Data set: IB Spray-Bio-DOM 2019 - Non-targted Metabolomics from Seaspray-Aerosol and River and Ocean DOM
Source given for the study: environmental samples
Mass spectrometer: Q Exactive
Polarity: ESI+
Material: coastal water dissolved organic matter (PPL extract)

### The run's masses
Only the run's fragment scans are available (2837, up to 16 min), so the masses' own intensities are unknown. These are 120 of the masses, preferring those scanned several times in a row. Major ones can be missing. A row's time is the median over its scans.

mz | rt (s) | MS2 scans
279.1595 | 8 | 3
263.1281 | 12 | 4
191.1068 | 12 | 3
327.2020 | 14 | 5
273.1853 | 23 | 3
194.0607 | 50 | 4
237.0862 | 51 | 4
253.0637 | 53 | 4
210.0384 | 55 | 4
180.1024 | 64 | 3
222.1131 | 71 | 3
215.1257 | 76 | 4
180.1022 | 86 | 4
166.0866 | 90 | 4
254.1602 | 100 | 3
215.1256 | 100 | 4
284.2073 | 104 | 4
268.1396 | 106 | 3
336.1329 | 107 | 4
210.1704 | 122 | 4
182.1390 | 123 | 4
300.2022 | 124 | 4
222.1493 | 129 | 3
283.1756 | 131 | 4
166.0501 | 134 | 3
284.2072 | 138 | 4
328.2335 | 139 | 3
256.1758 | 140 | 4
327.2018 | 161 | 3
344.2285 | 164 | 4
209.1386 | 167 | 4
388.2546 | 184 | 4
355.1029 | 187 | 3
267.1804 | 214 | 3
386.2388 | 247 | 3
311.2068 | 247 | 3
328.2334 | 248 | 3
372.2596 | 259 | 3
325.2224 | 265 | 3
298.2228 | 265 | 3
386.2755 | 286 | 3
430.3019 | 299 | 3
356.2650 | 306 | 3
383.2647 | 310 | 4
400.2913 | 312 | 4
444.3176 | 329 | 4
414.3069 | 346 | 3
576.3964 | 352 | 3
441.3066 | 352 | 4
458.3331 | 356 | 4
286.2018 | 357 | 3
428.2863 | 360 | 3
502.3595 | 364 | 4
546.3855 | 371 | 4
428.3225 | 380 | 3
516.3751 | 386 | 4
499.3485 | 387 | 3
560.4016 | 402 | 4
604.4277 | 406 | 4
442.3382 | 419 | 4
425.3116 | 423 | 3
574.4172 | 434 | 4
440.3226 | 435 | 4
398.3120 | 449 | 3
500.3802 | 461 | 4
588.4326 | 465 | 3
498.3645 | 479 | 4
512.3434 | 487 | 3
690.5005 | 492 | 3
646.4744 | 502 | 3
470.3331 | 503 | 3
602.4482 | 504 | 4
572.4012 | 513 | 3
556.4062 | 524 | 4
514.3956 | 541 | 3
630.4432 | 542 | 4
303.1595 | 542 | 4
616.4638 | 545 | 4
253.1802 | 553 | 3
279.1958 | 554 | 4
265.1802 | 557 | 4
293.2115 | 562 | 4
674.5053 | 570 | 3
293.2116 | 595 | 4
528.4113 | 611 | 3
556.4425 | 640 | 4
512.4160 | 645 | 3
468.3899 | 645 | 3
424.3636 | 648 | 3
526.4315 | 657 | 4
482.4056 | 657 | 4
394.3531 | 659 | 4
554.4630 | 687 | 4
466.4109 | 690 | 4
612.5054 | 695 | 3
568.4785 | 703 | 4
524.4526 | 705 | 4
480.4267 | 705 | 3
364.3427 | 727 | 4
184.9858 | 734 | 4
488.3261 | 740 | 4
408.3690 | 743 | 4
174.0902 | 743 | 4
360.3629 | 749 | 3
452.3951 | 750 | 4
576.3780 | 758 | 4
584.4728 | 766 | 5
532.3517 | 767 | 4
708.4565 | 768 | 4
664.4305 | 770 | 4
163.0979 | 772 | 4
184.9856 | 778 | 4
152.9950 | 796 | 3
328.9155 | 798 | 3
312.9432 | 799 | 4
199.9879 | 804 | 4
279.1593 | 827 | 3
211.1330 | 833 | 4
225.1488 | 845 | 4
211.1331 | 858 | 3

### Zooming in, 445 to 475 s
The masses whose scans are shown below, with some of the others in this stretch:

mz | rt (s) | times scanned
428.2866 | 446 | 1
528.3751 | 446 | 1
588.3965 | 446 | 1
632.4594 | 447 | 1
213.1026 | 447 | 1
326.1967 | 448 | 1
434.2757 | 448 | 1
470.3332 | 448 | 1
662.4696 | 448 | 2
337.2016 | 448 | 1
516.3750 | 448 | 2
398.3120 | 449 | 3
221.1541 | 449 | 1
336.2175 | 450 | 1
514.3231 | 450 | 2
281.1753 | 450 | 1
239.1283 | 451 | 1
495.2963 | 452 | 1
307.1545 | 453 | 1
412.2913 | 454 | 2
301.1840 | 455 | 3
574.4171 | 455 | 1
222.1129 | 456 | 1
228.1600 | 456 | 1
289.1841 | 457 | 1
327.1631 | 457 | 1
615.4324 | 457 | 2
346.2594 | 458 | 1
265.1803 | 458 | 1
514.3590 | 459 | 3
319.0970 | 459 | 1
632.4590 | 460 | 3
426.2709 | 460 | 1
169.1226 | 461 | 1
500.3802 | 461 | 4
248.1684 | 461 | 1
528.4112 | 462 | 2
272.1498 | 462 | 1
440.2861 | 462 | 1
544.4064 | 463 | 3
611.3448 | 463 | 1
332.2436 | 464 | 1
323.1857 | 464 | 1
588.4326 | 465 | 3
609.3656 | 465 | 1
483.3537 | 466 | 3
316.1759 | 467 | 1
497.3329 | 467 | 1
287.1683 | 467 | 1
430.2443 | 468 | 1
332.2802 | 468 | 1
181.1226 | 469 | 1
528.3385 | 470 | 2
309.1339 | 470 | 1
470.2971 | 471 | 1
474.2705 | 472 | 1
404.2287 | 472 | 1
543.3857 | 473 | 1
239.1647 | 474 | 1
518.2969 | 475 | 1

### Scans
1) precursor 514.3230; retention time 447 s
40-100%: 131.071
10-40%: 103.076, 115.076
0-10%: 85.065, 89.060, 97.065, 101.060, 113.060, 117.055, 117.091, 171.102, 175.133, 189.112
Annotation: Ion C23H48NO11+, likely [M+NH4]+ of C23H44O11; structure open. Estimated probability 0.87.
Peak formulas, by exact mass: m/z 189.112 C9H17O4+ | m/z 131.071 C6H11O3+ | m/z 117.091 C6H13O2+ | m/z 117.055 C5H9O3+ | m/z 115.076 C6H11O2+ | m/z 103.076 C5H11O2+

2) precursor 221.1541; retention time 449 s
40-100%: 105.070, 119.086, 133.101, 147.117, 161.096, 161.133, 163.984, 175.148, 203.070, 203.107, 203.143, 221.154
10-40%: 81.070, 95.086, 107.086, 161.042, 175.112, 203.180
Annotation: The ion is C14H21O2+. Estimated probability 1.00.
Peak formulas, by exact mass: m/z 221.154 precursor | m/z 203.143 C14H19O+ (H2O lost) | m/z 175.148 C13H19+ (CH2O2 lost) | m/z 175.112 C12H15O+ (C2H6O lost) | m/z 161.133 C12H17+ (C2H4O2 lost) | m/z 161.096 C11H13O+ (C3H8O lost) | m/z 147.117 C11H15+ (C3H6O2 lost) | m/z 119.086 C9H11+ (C5H10O2 lost) | m/z 107.086 C8H11+ (C6H10O2 lost) | m/z 105.070 C8H9+ (C6H12O2 lost) | m/z 95.086 C7H11+ (C7H10O2 lost) | m/z 81.070 C6H9+ (C8H12O2 lost)

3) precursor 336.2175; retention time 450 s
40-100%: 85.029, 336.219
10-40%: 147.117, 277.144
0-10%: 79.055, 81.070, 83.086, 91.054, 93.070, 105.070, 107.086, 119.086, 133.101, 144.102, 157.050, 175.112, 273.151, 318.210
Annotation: The ion is C19H30NO4+. Estimated probability 1.00. Class: Fatty Acyls.
Peak formulas, by exact mass: m/z 336.219 precursor | m/z 277.144 C16H21O4+ (C3H9N lost) | m/z 175.112 C12H15O+ (C7H15NO3 lost) | m/z 157.050 C7H9O4+ (C12H21N lost) | m/z 147.117 C11H15+ (C8H15NO4 lost) | m/z 119.086 C9H11+ | m/z 105.070 C8H9+ | m/z 91.054 C7H7+ | m/z 85.029 C4H5O2+ | m/z 81.070 C6H9+

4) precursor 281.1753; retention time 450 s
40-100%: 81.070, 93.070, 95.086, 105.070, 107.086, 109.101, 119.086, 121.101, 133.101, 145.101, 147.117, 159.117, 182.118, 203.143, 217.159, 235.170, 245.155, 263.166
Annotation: The ion is C16H25O4+. Estimated probability 1.00.
Peak formulas, by exact mass: m/z 235.170 C15H23O2+ (CH2O2 lost) | m/z 217.159 C15H21O+ (CH2O2 + H2O lost) | m/z 203.143 C14H19O+ (C2H6O3 lost) | m/z 159.117 C12H15+ (C4H10O4 lost) | m/z 147.117 C11H15+ (C5H10O4 lost) | m/z 145.101 C11H13+ (C5H12O4 lost) | m/z 121.101 C9H13+ (C7H12O4 lost) | m/z 119.086 C9H11+ (C7H14O4 lost) | m/z 109.101 C8H13+ (C8H12O4 lost) | m/z 107.086 C8H11+ (C8H14O4 lost) | m/z 105.070 C8H9+ (C8H16O4 lost) | m/z 95.086 C7H11+ (C9H14O4 lost) | m/z 93.070 C7H9+ (C9H16O4 lost) | m/z 81.070 C6H9+

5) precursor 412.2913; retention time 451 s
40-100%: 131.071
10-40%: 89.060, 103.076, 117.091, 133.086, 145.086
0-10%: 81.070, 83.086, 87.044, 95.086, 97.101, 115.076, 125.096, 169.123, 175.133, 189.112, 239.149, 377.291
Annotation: Ion C19H42NO8+, likely [M+NH4]+ of C19H38O8; structure open. Estimated probability 0.80.
Peak formulas, by exact mass: m/z 239.149 C10H23O6+ (C9H19NO2 lost) | m/z 189.112 C9H17O4+ | m/z 175.133 C9H19O3+ | m/z 145.086 C7H13O3+ | m/z 131.071 C6H11O3+ | m/z 117.091 C6H13O2+ | m/z 115.076 C6H11O2+ | m/z 103.076 C5H11O2+ | m/z 89.060 C4H9O2+ | m/z 87.044 C4H7O2+ | m/z 83.086 C6H11+

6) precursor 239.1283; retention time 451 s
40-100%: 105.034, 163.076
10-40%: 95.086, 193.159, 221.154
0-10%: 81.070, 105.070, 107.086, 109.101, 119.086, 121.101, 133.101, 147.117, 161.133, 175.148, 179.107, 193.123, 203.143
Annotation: Ion C13H19O4+, likely [M+H]+ of C13H18O4; structure open. Estimated probability 0.91. Class: Benzene and substituted derivatives.
Peak formulas, by exact mass: m/z 193.123 C12H17O2+ (CH2O2 lost) | m/z 179.107 C11H15O2+ (C2H4O2 lost) | m/z 163.076 C10H11O2+ (C3H8O2 lost) | m/z 161.133 C12H17+ (CH2O4 lost) | m/z 147.117 C11H15+ (C2H4O4 lost) | m/z 121.101 C9H13+ (C4H6O4 lost) | m/z 119.086 C9H11+ (C4H8O4 lost) | m/z 109.101 C8H13+ (C5H6O4 lost) | m/z 107.086 C8H11+ (C5H8O4 lost) | m/z 105.070 C8H9+ (C5H10O4 lost) | m/z 105.034 C7H5O+ (C6H14O3 lost) | m/z 95.086 C7H11+ (C6H8O4 lost) | m/z 81.070 C6H9+ (C7H10O4 lost)

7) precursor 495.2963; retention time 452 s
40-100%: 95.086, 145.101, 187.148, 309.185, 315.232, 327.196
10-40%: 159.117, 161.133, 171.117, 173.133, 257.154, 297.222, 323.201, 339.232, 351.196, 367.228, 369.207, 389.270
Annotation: Tentative composition C27H43O8+. Another ion of the same compound would help confirm this. Estimated probability 0.67.
Peak formulas, by exact mass: m/z 389.270 C24H37O4+ (C3H6O4 lost) | m/z 367.228 C24H31O3+ | m/z 315.232 C21H31O2+ (C6H12O6 lost) | m/z 297.222 C21H29O+ (C6H14O7 lost) | m/z 257.154 C17H21O2+ | m/z 187.148 C14H19+ | m/z 173.133 C13H17+ | m/z 171.117 C13H15+ | m/z 161.133 C12H17+ | m/z 159.117 C12H15+ | m/z 145.101 C11H13+ | m/z 95.086 C7H11+

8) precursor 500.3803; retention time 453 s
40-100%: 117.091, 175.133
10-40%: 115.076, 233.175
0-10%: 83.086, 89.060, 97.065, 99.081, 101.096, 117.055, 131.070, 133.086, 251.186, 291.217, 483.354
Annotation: [M+NH4]+ of C24H50O9, probably PPG (8), CC(O)COC(C)COC(C)COC(C)COC(C)COC(C)COC(C)COC(C)CO. Estimated probability 0.77. Class: Organooxygen compounds.
Chance of each structure for C24H50O9 [M+NH4]+: PPG (8), CC(O)COC(C)COC(C)COC(C)COC(C)COC(C)COC(C)COC(C)CO: 77% | OCCCOCCCOCCCOCCCOCCCOCCCOCCCOCCCO: 5% | CC(O)COC(C)COC(C)COC(C)COCC(C)OCC(C)OCC(C)OCC(C)O: 4% | not listed: 14%
Peak formulas, by exact mass: m/z 483.354 C24H51O9+ (NH3 lost) | m/z 233.175 C12H25O4+ | m/z 175.133 C9H19O3+ | m/z 117.091 C6H13O2+ | m/z 117.055 C5H9O3+ | m/z 115.076 C6H11O2+ | m/z 101.096 C6H13O+ | m/z 99.081 C6H11O+ | m/z 89.060 C4H9O2+

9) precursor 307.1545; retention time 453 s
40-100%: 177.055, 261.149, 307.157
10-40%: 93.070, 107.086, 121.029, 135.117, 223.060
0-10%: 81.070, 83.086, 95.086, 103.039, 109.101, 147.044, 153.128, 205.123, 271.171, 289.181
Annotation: The ion is C17H23O5+. Estimated probability 0.99.
Peak formulas, by exact mass: m/z 307.157 precursor | m/z 261.149 C16H21O3+ (CH2O2 lost) | m/z 223.060 C11H11O5+ (C6H12 lost) | m/z 205.123 C13H17O2+ (C4H6O3 lost) | m/z 177.055 C10H9O3+ (C7H14O2 lost) | m/z 153.128 C10H17O+ (C7H6O4 lost) | m/z 147.044 C9H7O2+ (C8H16O3 lost) | m/z 135.117 C10H15+ (C7H8O5 lost) | m/z 121.029 C7H5O2+ (C10H18O3 lost) | m/z 109.101 C8H13+ (C9H10O5 lost) | m/z 107.086 C8H11+ | m/z 103.039 C4H7O3+ | m/z 95.086 C7H11+ | m/z 93.070 C7H9+ | m/z 83.086 C6H11+ | m/z 81.070 C6H9+

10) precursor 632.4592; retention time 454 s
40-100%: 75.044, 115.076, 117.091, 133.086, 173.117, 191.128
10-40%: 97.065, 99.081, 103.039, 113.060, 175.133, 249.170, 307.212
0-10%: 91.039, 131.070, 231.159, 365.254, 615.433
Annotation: [M+NH4]+ of C30H62O12; a weak lead is CC(O)COC(C)COC(C)COC(COCC(C)OCC(C)OC(C)CO)COCC(C)OCC(C)OC(C)CO or something close to it. Estimated probability 0.51.
Peak formulas, by exact mass: m/z 615.433 C30H63O12+ (NH3 lost) | m/z 307.212 C15H31O6+ | m/z 249.170 C12H25O5+ | m/z 231.159 C12H23O4+ | m/z 191.128 C9H19O4+ | m/z 175.133 C9H19O3+ | m/z 173.117 C9H17O3+ | m/z 131.070 C6H11O3+ | m/z 117.091 C6H13O2+ | m/z 115.076 C6H11O2+ | m/z 113.060 C6H9O2+ | m/z 103.039 C4H7O3+ | m/z 99.081 C6H11O+ | m/z 97.065 C6H9O+ | m/z 91.039 C3H7O3+ | m/z 75.044 C3H7O2+

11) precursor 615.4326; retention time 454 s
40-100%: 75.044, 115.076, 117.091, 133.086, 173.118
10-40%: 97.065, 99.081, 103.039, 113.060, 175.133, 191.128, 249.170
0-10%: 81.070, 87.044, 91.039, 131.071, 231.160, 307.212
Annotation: Elutes with scan 10, and together they fit one molecule, C30H62O12, as [M+NH4]+ there and [M+H]+ here. The ion is then C30H63O12+.
Chance of each structure for C30H62O12 [M+H]+: CC(O)COC(C)COC(C)COCC(COCC(C)OCC(C)OCC(C)O)OCC(C)OCC(C)OCC(C)O: 7% | CC(CO)OCC(C)OCC(C)OCC(C)OCC(C)OCC(C)OCC(C)OCC(C)OCC(C)OCC(O)CO (in silico): 5% | COCCOCC(O)COC(C)COC(C)COC(C)COC(C)COC(C)COC(C)COC(C)COC(C)CO: 4% | CC(O)COC(C)COC(C)COC(COCC(C)OCC(C)OC(C)CO)COCC(C)OCC(C)OC(C)CO: 3% | not listed: 81%
Peak formulas, by exact mass: m/z 307.212 C15H31O6+ | m/z 249.170 C12H25O5+ | m/z 231.160 C12H23O4+ | m/z 191.128 C9H19O4+ | m/z 175.133 C9H19O3+ | m/z 173.118 C9H17O3+ | m/z 131.071 C6H11O3+ | m/z 117.091 C6H13O2+ | m/z 115.076 C6H11O2+ | m/z 113.060 C6H9O2+ | m/z 103.039 C4H7O3+ | m/z 99.081 C6H11O+ | m/z 97.065 C6H9O+ | m/z 91.039 C3H7O3+ | m/z 87.044 C4H7O2+ | m/z 81.070 C6H9+ | m/z 75.044 C3H7O2+

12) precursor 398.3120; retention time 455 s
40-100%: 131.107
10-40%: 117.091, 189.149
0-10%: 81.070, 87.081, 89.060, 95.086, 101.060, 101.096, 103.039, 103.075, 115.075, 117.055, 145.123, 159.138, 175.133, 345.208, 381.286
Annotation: Ion C19H44NO7+, likely [M+NH4]+ of C19H40O7; structure open. Estimated probability 0.85.
Chance of each structure for C19H40O7 [M+NH4]+: CCCCOCCOCCOCCOCCOCCOCCOCCC: 24% | not listed: 76%
Peak formulas, by exact mass: m/z 381.286 C19H41O7+ (NH3 lost) | m/z 189.149 C10H21O3+ | m/z 175.133 C9H19O3+ | m/z 145.123 C8H17O2+ | m/z 131.107 C7H15O2+ | m/z 117.091 C6H13O2+ | m/z 101.096 C6H13O+ | m/z 89.060 C4H9O2+ | m/z 87.081 C5H11O+

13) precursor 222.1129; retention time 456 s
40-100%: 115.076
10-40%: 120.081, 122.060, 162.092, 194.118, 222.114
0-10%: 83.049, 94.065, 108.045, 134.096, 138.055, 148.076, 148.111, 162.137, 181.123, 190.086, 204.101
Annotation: The ion is C12H16NO3+. Estimated probability 1.00.
Peak formulas, by exact mass: m/z 222.114 precursor | m/z 194.118 C11H16NO2+ (CO lost) | m/z 162.092 C10H12NO+ (C2H4O2 lost) | m/z 148.076 C9H10NO+ (C3H6O2 lost) | m/z 134.096 C9H12N+ (C3H4O3 lost) | m/z 122.060 C7H8NO+ (C5H8O2 lost) | m/z 120.081 C8H10N+ (C4H6O3 lost) | m/z 115.076 C6H11O2+ (C6H5NO lost) | m/z 94.065 C6H8N+ (C6H8O3 lost) | m/z 83.049 C5H7O+ (C7H9NO2 lost)

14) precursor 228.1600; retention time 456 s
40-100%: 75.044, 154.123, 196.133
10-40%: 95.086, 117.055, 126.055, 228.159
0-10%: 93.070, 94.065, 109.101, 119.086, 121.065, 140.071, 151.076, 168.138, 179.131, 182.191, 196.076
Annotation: Ion C12H22NO3+, likely [M+H]+ of C12H21NO3; structure open. Estimated probability 0.72.
Peak formulas, by exact mass: m/z 228.159 precursor | m/z 196.133 C11H18NO2+ (CH4O lost) | m/z 168.138 C10H18NO+ (C2H4O2 lost) | m/z 154.123 C9H16NO+ (C3H6O2 lost) | m/z 151.076 C9H11O2+ | m/z 140.071 C7H10NO2+ (C5H12O lost) | m/z 126.055 C6H8NO2+ (C6H14O lost) | m/z 121.065 C8H9O+ | m/z 119.086 C9H11+ | m/z 117.055 C5H9O3+ (C7H13N lost) | m/z 109.101 C8H13+ (C4H9NO3 lost) | m/z 95.086 C7H11+ (C5H11NO3 lost) | m/z 94.065 C6H8N+ (C6H14O3 lost) | m/z 93.070 C7H9+ (C5H13NO3 lost) | m/z 75.044 C3H7O2+ (C9H15NO lost)

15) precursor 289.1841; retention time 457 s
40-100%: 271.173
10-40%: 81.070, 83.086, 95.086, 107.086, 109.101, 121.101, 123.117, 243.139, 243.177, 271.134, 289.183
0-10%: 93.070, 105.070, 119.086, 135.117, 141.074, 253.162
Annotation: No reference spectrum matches. No confident formula. Mass differences fit H2O to 271.173. Small ions: 123.117 C9H15+, 109.101 C8H13+, 95.086 C7H11+, 83.086 C6H11+, 81.070 C6H9+.

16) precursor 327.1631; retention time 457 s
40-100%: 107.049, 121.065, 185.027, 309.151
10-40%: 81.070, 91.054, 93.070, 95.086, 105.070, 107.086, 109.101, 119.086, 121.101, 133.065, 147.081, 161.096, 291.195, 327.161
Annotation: Tentative composition C17H27O4S+. Estimated probability 0.76.
Peak formulas, by exact mass: m/z 327.161 precursor | m/z 309.151 C17H25O3S+ (H2O lost) | m/z 185.027 C8H9O3S+ (C9H18O lost) | m/z 161.096 C11H13O+ (C6H14O3S lost) | m/z 147.081 C10H11O+ (C7H16O3S lost) | m/z 133.065 C9H9O+ (C8H18O3S lost) | m/z 121.101 C9H13+ | m/z 121.065 C8H9O+ | m/z 119.086 C9H11+ | m/z 109.101 C8H13+ | m/z 107.086 C8H11+ | m/z 107.049 C7H7O+ | m/z 105.070 C8H9+ | m/z 95.086 C7H11+ | m/z 93.070 C7H9+ | m/z 91.054 C7H7+ | m/z 81.070 C6H9+

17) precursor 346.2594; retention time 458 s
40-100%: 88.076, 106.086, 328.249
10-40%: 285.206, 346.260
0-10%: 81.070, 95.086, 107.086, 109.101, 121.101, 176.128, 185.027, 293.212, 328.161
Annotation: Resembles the [M+H]+ spectrum of Lauryl diethanolamide (CCCCCCCCCCCC(=O)N(CCO)CCO, m/z 288.2533); the precursor differs by +C2H2O2. 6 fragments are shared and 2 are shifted. That gives C18H35NO5 ([M+H]+). Treat the relationship as a lead only.
Peak formulas, by exact mass: m/z 346.260 precursor | m/z 328.249 C18H34NO4+ (H2O lost) | m/z 285.206 C16H29O4+ (C2H7NO lost) | m/z 109.101 C8H13+ | m/z 107.086 C8H11+ | m/z 106.086 C4H12NO2+ | m/z 95.086 C7H11+ | m/z 88.076 C4H10NO+ | m/z 81.070 C6H9+

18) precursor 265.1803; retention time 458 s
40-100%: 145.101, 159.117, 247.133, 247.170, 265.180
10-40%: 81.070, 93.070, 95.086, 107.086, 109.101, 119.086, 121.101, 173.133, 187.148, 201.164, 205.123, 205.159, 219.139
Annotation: The ion is C16H25O3+. Estimated probability 0.99.
Peak formulas, by exact mass: m/z 265.180 precursor | m/z 247.170 C16H23O2+ (H2O lost) | m/z 219.139 C14H19O2+ (C2H6O lost) | m/z 205.159 C14H21O+ (C2H4O2 lost) | m/z 205.123 C13H17O2+ (C3H8O lost) | m/z 201.164 C15H21+ (CH2O2 + H2O lost) | m/z 187.148 C14H19+ (C2H6O3 lost) | m/z 173.133 C13H17+ (C3H8O3 lost) | m/z 159.117 C12H15+ (C4H10O3 lost) | m/z 145.101 C11H13+ (C5H12O3 lost) | m/z 121.101 C9H13+ (C7H12O3 lost) | m/z 119.086 C9H11+ (C7H14O3 lost) | m/z 109.101 C8H13+ (C8H12O3 lost) | m/z 107.086 C8H11+ (C8H14O3 lost) | m/z 95.086 C7H11+ (C9H14O3 lost) | m/z 93.070 C7H9+ (C9H16O3 lost) | m/z 81.070 C6H9+ (C10H16O3 lost)

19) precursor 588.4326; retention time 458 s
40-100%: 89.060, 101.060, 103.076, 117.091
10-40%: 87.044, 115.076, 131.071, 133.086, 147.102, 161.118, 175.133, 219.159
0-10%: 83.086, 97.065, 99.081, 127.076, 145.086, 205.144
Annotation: Ion C28H62NO11+, likely [M+NH4]+ of C28H58O11; structure open. Estimated probability 0.94. Class: Organooxygen compounds.
Peak formulas, by exact mass: m/z 219.159 C11H23O4+ | m/z 205.144 C10H21O4+ | m/z 175.133 C9H19O3+ | m/z 161.118 C8H17O3+ | m/z 147.102 C7H15O3+ | m/z 145.086 C7H13O3+ | m/z 131.071 C6H11O3+ | m/z 127.076 C7H11O2+ | m/z 117.091 C6H13O2+ | m/z 115.076 C6H11O2+ | m/z 103.076 C5H11O2+ | m/z 101.060 C5H9O2+ | m/z 99.081 C6H11O+ | m/z 97.065 C6H9O+ | m/z 89.060 C4H9O2+ | m/z 87.044 C4H7O2+ | m/z 83.086 C6H11+

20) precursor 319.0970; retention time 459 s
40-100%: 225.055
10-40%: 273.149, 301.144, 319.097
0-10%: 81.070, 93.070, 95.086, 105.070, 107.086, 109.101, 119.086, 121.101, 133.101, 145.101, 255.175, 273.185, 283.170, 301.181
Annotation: [M+H]+ of C20H14O4; a weak lead is Phenolphthalein, O=C1OC(c2ccc(O)cc2)(c2ccc(O)cc2)c2ccccc21 or something close to it. Estimated probability 0.61.
Chance of each structure for C20H14O4 [M+H]+: Phenolphthalein, O=C1OC(c2ccc(O)cc2)(c2ccc(O)cc2)c2ccccc21: 16% | Diphenyl isophthalate, O=C(Oc1ccccc1)c1cccc(C(=O)Oc2ccccc2)c1: 4% | 3,3-bis(3-hydroxyphenyl)-2-benzofuran-1-one, O=C1OC(c2cccc(O)c2)(c2cccc(O)c2)c2ccccc21: 3% | not listed: 77%
Peak formulas, by exact mass: m/z 319.097 precursor | m/z 225.055 C14H9O3+ (C6H6O lost) | m/z 105.070 C8H9+

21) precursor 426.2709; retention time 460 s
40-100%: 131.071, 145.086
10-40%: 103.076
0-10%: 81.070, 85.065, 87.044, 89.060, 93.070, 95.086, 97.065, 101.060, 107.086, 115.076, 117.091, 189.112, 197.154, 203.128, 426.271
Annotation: Ion C19H40NO9+, likely [M+NH4]+ of C19H36O9; structure open. Estimated probability 0.74.
Peak formulas, by exact mass: m/z 426.271 precursor | m/z 145.086 C7H13O3+ | m/z 131.071 C6H11O3+ | m/z 117.091 C6H13O2+ | m/z 115.076 C6H11O2+ | m/z 103.076 C5H11O2+ | m/z 101.060 C5H9O2+ | m/z 87.044 C4H7O2+

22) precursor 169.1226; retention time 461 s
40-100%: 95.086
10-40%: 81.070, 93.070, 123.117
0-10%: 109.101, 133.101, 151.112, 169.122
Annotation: The ion is C10H17O2+. Estimated probability 1.00.
Peak formulas, by exact mass: m/z 169.122 precursor | m/z 151.112 C10H15O+ (H2O lost) | m/z 123.117 C9H15+ (CH2O2 lost) | m/z 109.101 C8H13+ (C2H4O2 lost) | m/z 95.086 C7H11+ (C3H6O2 lost) | m/z 93.070 C7H9+ (C3H8O2 lost) | m/z 81.070 C6H9+ (C4H8O2 lost)

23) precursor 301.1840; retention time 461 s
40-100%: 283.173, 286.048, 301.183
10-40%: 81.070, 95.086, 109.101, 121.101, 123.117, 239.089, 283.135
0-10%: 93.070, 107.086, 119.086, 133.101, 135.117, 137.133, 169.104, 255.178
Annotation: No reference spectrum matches. No confident formula. Mass differences fit H2O to 283.173. Small ions: 137.133 C10H17+, 135.117 C10H15+, 123.117 C9H15+, 121.101 C9H13+, 109.101 C8H13+, 107.086 C8H11+, 95.086 C7H11+, 93.070 C7H9+, 81.070 C6H9+.

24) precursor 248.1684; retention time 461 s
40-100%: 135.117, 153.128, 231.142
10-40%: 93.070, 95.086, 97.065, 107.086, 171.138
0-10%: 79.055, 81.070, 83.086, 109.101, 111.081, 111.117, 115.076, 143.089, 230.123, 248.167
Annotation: The ion is C12H26NO2S+. Estimated probability 0.98.
Peak formulas, by exact mass: m/z 248.167 precursor | m/z 231.142 C12H23O2S+ (NH3 lost) | m/z 171.138 C10H19O2+ (C2H7NS lost) | m/z 153.128 C10H17O+ | m/z 143.089 C8H15S+ (C4H11NO2 lost) | m/z 135.117 C10H15+ | m/z 111.117 C8H15+ (C4H11NO2S lost) | m/z 111.081 C7H11O+ | m/z 109.101 C8H13+ | m/z 107.086 C8H11+ | m/z 97.065 C6H9O+ | m/z 95.086 C7H11+ | m/z 93.070 C7H9+ | m/z 83.086 C6H11+ (C6H15NO2S lost) | m/z 81.070 C6H9+

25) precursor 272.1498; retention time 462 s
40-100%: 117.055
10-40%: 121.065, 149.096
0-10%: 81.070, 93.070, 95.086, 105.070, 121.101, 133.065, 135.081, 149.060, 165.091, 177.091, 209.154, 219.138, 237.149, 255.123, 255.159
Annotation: Ion C13H22NO5+, likely [M+NH4]+ of C13H18O5; structure open. Estimated probability 0.98.
Peak formulas, by exact mass: m/z 255.123 C13H19O5+ (NH3 lost) | m/z 177.091 C11H13O2+ | m/z 149.096 C10H13O+ (C3H9NO4 lost) | m/z 135.081 C9H11O+ (C4H11NO4 lost) | m/z 133.065 C9H9O+ | m/z 121.065 C8H9O+ (C5H13NO4 lost) | m/z 117.055 C5H9O3+ (C8H13NO2 lost) | m/z 105.070 C8H9+ (C5H13NO5 lost) | m/z 81.070 C6H9+ (C7H13NO5 lost)

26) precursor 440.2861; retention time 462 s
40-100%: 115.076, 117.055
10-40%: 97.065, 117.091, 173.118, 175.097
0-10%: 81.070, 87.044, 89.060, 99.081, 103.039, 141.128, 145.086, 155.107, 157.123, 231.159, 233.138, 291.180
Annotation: Ion C20H42NO9+, likely [M+NH4]+ of C20H38O9; structure open. Estimated probability 0.94.
Peak formulas, by exact mass: m/z 291.180 C14H27O6+ (C6H15NO3 lost) | m/z 233.138 C11H21O5+ | m/z 231.159 C12H23O4+ | m/z 175.097 C8H15O4+ | m/z 173.118 C9H17O3+ | m/z 155.107 C9H15O2+ | m/z 145.086 C7H13O3+ | m/z 141.128 C9H17O+ | m/z 117.091 C6H13O2+ | m/z 117.055 C5H9O3+ | m/z 115.076 C6H11O2+ | m/z 103.039 C4H7O3+ | m/z 99.081 C6H11O+ | m/z 97.065 C6H9O+

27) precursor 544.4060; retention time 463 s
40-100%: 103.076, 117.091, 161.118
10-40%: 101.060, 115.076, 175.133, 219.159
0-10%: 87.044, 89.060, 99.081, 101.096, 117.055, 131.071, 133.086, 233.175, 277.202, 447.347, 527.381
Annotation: Ion C26H58NO10+, likely [M+NH4]+ of C26H54O10; structure open. Estimated probability 0.99.
Chance of each structure for C26H54O10 [M+NH4]+: CC(O)COC(C)COC(C)COC(C)COC(C)COC(C)COC(C)COC(C)COCCO (in silico): 15% | CCOCC(O)COC(C)COC(C)COC(C)COC(C)COC(C)COC(C)COC(C)CO: 5% | CC(CO)OCC(C)OCC(C)OCC(C)OCC(C)OCC(C)OCC(C)OCC(C)OCCO (in silico): 5% | not listed: 75%
Peak formulas, by exact mass: m/z 233.175 C12H25O4+ | m/z 219.159 C11H23O4+ | m/z 175.133 C9H19O3+ | m/z 161.118 C8H17O3+ | m/z 131.071 C6H11O3+ | m/z 117.091 C6H13O2+ | m/z 117.055 C5H9O3+ | m/z 115.076 C6H11O2+ | m/z 103.076 C5H11O2+ | m/z 101.096 C6H13O+ | m/z 101.060 C5H9O2+ | m/z 99.081 C6H11O+

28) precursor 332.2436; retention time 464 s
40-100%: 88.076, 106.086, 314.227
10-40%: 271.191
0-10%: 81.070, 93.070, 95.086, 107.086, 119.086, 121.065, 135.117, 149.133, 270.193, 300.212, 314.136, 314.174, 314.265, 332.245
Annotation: Ion C17H34NO5+, likely [M+H]+ of C17H33NO5; structure open. Estimated probability 0.98.
Chance of each structure for C17H33NO5 [M+H]+: O=C(O)CCCCCCCCCCCC(=O)OCCNCCO (in silico): 16% | not listed: 84%
Peak formulas, by exact mass: m/z 332.245 precursor | m/z 271.191 C15H27O4+ (C2H7NO lost) | m/z 149.133 C11H17+ | m/z 106.086 C4H12NO2+ | m/z 95.086 C7H11+ | m/z 88.076 C4H10NO+

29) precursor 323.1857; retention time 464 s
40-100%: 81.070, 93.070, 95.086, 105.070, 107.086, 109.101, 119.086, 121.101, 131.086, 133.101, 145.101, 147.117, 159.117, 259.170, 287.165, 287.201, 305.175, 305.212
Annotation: Ion C18H27O5+, likely [M+H]+ of C18H26O5; structure open. Estimated probability 0.72.
Peak formulas, by exact mass: m/z 305.175 C18H25O4+ (H2O lost) | m/z 287.165 C18H23O3+ (2 H2O lost) | m/z 259.170 C17H23O2+ (CH2O2 + H2O lost) | m/z 159.117 C12H15+ (C6H12O5 lost) | m/z 147.117 C11H15+ (C7H12O5 lost) | m/z 145.101 C11H13+ (C7H14O5 lost) | m/z 131.086 C10H11+ (C8H16O5 lost) | m/z 121.101 C9H13+ | m/z 119.086 C9H11+ | m/z 109.101 C8H13+ | m/z 107.086 C8H11+ | m/z 105.070 C8H9+ | m/z 95.086 C7H11+ | m/z 93.070 C7H9+ | m/z 81.070 C6H9+

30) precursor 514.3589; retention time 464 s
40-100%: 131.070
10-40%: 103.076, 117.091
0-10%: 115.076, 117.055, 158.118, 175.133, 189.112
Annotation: Ion C24H52NO10+, likely [M+NH4]+ of C24H48O10; structure open. Estimated probability 0.98. Class: Organooxygen compounds.
Chance of each structure for C24H48O10 [M+NH4]+: CC(O)COC(C)COC(C)COC(C)COC(C)COC(C)COC(C)COC(C)C(=O)O (in silico): 13% | CC(O)COC(C)COC(C)COC(C)COC(C)COC(C)COC(C)COCCC(=O)O: 10% | CC(O)COC(C)COC(C)COC(C)C(=O)OC(C)COC(C)COC(C)COC(C)CO: 4% | not listed: 73%
Peak formulas, by exact mass: m/z 189.112 C9H17O4+ | m/z 175.133 C9H19O3+ | m/z 131.070 C6H11O3+ | m/z 117.091 C6H13O2+ | m/z 115.076 C6H11O2+ | m/z 103.076 C5H11O2+

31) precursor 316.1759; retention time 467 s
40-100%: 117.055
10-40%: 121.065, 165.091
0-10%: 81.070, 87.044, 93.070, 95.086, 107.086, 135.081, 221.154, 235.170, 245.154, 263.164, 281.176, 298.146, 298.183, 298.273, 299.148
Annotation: Ion C15H26NO6+, likely [M+NH4]+ of C15H22O6; structure open. Estimated probability 0.95.
Chance of each structure for C15H22O6 [M+NH4]+: methyl 2-[2-[2-(2-phenoxyethoxy)ethoxy]ethoxy]acetate, COC(=O)COCCOCCOCCOc1ccccc1: 43% | not listed: 57%
Peak formulas, by exact mass: m/z 165.091 C10H13O2+ (C5H13NO4 lost) | m/z 135.081 C9H11O+ (C6H15NO5 lost) | m/z 121.065 C8H9O+ (C7H17NO5 lost) | m/z 117.055 C5H9O3+ (C10H17NO3 lost) | m/z 93.070 C7H9+ | m/z 87.044 C4H7O2+

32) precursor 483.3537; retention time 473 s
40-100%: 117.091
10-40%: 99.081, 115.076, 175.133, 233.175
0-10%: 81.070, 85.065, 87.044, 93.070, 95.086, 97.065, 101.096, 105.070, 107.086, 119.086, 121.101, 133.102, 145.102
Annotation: This mass peaks at the same time as that of scan 8, and the two masses fit one molecule, C24H50O9, as [M+NH4]+ there and [M+H]+ here. Likely PPG (8), CC(O)COC(C)COC(C)COC(C)COC(C)COC(C)COC(C)COC(C)CO or a close isomer (C24H50O9, [M+H]+). Estimated probability 0.88. Class: Organooxygen compounds.
Chance of each structure for C24H50O9 [M+H]+: PPG (8), CC(O)COC(C)COC(C)COC(C)COC(C)COC(C)COC(C)COC(C)CO: 32% | CC(O)COC(C)COC(C)COC(C)COCC(C)OCC(C)OCC(C)OCC(C)O: 6% | not listed: 62%
Peak formulas, by exact mass: m/z 233.175 C12H25O4+ | m/z 175.133 C9H19O3+ | m/z 145.102 C11H13+ | m/z 121.101 C9H13+ | m/z 119.086 C9H11+ | m/z 117.091 C6H13O2+ | m/z 115.076 C6H11O2+ | m/z 107.086 C8H11+ | m/z 105.070 C8H9+ | m/z 101.096 C6H13O+ | m/z 99.081 C6H11O+ | m/z 97.065 C6H9O+ | m/z 95.086 C7H11+ | m/z 93.070 C7H9+ | m/z 87.044 C4H7O2+ | m/z 85.065 C5H9O+ | m/z 81.070 C6H9+

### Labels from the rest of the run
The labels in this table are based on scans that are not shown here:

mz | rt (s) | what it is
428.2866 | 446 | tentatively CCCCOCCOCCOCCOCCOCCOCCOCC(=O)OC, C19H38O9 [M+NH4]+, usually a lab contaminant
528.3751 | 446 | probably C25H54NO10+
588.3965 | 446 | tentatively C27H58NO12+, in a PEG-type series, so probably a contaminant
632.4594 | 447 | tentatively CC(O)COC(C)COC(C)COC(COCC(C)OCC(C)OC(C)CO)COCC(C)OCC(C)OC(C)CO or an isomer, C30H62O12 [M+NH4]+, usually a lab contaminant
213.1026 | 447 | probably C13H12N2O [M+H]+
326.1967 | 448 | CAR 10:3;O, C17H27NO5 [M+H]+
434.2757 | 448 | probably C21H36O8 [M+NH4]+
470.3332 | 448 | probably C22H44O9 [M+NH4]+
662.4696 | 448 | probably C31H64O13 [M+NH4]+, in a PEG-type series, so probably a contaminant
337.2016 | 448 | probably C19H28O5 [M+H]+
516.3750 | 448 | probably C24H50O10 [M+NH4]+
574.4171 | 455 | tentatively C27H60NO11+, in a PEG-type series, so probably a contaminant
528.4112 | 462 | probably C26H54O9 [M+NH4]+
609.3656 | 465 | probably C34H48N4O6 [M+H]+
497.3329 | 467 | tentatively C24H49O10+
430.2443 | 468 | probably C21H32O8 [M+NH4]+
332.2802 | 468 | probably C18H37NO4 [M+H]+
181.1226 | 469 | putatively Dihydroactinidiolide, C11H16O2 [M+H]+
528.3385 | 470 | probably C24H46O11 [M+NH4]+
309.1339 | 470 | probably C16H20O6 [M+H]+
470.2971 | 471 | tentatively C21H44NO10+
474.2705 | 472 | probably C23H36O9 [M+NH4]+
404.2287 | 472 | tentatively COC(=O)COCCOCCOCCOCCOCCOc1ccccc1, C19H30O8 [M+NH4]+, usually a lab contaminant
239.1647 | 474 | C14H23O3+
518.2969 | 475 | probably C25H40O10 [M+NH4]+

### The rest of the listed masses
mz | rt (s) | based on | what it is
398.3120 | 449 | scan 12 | probably C19H40O7 [M+NH4]+, in a PEG-type series, so probably a contaminant
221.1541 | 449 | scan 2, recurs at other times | C14H21O2+ (perhaps background, or a peak's tail)
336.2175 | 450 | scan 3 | C19H30NO4+
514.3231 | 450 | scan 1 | probably C23H44O11 [M+NH4]+
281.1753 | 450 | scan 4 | C16H25O4+
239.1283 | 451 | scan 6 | probably C13H18O4 [M+H]+
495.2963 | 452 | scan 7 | tentatively C27H43O8+
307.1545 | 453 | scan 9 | C17H23O5+
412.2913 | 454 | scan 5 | probably C19H38O8 [M+NH4]+, in a PEG-type series, so probably a contaminant
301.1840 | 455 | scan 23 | unknown
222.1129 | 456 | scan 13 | C12H16NO3+
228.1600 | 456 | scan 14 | probably C12H21NO3 [M+H]+
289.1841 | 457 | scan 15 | unknown
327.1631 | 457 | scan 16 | tentatively C17H27O4S+
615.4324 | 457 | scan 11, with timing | probably [M+H]+ of the molecule that gives 632.4590 (C30H62O12), usually a lab contaminant
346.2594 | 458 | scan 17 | probably C18H35NO5 [M+H]+
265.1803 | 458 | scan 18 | C16H25O3+
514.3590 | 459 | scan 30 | probably C24H48O10 [M+NH4]+
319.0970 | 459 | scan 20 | tentatively Phenolphthalein or an isomer, C20H14O4 [M+H]+, usually a lab contaminant
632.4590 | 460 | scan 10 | tentatively CC(O)COC(C)COC(C)COC(COCC(C)OCC(C)OC(C)CO)COCC(C)OCC(C)OC(C)CO or an isomer, C30H62O12 [M+NH4]+, usually a lab contaminant
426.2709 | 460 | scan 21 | probably C19H36O9 [M+NH4]+
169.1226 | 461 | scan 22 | C10H17O2+
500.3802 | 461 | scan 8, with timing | probably [M+NH4]+ of the molecule that gives 483.3537 (likely PPG (8) or an isomer), usually a lab contaminant
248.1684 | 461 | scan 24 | C12H26NO2S+
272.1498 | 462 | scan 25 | probably C13H18O5 [M+NH4]+
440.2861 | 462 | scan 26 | probably C20H38O9 [M+NH4]+
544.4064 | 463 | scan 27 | probably C26H54O10 [M+NH4]+, in a PEG-type series, so probably a contaminant
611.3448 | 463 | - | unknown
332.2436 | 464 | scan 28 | probably C17H33NO5 [M+H]+
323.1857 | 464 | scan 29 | probably C18H26O5 [M+H]+
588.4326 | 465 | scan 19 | probably C28H58O11 [M+NH4]+, in a PEG-type series, so probably a contaminant
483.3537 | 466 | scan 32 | likely PPG (8) or an isomer, C24H50O9 [M+H]+, usually a lab contaminant
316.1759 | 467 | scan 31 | probably C15H22O6 [M+NH4]+
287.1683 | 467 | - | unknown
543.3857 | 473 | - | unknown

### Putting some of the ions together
- At 460 s, 2 masses probably come from one molecule, tentatively CC(O)COC(C)COC(C)COC(COCC(C)OCC(C)OC(C)CO)COCC(C)OCC(C)OC(C)CO or an isomer (C30H62O12), usually a lab contaminant: 632.4590 [M+NH4]+ and 615.4324 [M+H]+.
- At 466 s, 2 masses probably come from one molecule, likely PPG (8) or an isomer (C24H50O9), usually a lab contaminant: 483.3537 [M+H]+ and 500.3802 [M+NH4]+.